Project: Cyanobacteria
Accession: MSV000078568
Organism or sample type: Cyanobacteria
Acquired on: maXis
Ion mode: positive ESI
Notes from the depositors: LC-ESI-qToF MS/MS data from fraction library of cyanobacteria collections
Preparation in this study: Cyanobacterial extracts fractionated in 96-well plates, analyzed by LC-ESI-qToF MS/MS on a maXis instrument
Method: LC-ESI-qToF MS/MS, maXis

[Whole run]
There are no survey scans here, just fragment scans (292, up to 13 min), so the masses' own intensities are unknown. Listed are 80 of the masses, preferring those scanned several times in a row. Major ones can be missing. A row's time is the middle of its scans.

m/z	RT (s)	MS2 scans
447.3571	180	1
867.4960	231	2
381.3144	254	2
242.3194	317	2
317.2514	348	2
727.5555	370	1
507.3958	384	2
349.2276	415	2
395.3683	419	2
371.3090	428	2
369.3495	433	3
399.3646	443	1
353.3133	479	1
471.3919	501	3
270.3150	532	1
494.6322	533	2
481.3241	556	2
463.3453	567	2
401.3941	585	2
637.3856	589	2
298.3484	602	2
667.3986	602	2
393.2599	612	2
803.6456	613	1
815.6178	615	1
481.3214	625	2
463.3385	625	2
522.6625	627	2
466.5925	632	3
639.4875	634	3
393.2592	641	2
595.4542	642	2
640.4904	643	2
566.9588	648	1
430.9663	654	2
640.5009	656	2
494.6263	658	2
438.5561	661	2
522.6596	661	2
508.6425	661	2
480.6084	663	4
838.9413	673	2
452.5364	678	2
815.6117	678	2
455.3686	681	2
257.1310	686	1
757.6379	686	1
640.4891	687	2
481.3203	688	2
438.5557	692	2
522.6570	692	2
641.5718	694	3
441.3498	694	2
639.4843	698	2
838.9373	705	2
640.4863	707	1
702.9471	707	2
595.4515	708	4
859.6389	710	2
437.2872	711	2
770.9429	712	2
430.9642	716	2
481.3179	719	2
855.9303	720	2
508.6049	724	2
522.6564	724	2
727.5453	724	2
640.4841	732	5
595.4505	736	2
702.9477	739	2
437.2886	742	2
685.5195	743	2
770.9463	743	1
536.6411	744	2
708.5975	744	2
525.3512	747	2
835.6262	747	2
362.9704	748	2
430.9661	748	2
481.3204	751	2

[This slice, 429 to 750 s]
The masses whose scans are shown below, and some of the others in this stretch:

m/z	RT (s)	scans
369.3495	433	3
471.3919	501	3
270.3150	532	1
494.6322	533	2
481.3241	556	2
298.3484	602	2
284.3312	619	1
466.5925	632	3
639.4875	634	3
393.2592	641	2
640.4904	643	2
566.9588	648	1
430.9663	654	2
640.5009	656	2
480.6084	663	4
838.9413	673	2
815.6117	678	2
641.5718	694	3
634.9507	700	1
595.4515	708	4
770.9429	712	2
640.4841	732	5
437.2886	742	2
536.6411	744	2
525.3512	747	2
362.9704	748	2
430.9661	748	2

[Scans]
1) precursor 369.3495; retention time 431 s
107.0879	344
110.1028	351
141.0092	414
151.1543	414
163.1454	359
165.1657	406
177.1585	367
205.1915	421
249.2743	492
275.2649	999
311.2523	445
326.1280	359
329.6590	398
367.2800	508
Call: Tentative composition C27H45+. A better scan would help confirm this.

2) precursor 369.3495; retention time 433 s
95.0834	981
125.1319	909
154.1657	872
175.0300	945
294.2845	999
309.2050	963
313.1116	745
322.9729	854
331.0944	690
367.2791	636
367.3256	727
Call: Tentative composition C27H45+. A better scan would help confirm this.

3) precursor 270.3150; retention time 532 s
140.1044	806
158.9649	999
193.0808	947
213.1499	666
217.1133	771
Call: Tentative composition C18H40N+.

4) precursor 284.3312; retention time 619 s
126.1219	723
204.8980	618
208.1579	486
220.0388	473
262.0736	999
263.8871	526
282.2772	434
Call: Tentative composition C19H42N+.

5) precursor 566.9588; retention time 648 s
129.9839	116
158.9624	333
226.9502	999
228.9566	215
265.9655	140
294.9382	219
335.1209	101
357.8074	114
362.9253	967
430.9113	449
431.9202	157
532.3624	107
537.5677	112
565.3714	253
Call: Likely inorganic or metal-containing ion. A better scan would help confirm this.

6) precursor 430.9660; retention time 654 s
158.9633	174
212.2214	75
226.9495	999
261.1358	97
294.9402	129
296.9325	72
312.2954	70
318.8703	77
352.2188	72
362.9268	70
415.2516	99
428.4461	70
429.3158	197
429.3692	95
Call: Likely inorganic or metal-containing ion. A better scan would help confirm this.

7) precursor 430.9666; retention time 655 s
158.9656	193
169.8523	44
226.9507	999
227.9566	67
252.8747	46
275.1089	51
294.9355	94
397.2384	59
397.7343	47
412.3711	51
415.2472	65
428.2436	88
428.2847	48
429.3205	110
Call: Likely inorganic or metal-containing ion. A better scan would help confirm this.

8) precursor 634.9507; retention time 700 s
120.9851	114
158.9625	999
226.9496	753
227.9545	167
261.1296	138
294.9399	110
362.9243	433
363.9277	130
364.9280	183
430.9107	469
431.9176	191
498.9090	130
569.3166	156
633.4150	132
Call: Likely inorganic or metal-containing ion. A better scan would help confirm this.

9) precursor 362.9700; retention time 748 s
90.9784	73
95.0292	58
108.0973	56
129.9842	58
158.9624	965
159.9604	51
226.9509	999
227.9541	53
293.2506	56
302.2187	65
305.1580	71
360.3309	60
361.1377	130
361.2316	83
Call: Likely inorganic or metal-containing ion.

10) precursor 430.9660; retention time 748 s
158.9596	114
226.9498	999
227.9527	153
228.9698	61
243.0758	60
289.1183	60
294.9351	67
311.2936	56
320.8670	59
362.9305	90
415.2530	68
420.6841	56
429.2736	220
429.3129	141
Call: Likely inorganic or metal-containing ion.

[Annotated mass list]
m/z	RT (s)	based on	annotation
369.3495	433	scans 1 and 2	tentatively C27H45+
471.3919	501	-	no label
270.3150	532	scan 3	tentatively C18H40N+
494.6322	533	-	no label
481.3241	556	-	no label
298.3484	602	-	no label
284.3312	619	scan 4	tentatively C19H42N+
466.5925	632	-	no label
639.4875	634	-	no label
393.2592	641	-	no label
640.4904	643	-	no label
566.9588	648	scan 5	probably an inorganic or metal-containing ion
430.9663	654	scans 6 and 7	probably an inorganic or metal-containing ion
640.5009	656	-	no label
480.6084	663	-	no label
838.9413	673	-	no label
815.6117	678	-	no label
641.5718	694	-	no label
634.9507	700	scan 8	probably an inorganic or metal-containing ion
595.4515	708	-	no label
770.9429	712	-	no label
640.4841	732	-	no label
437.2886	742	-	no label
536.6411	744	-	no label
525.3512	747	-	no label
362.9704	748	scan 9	probably an inorganic or metal-containing ion
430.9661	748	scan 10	probably an inorganic or metal-containing ion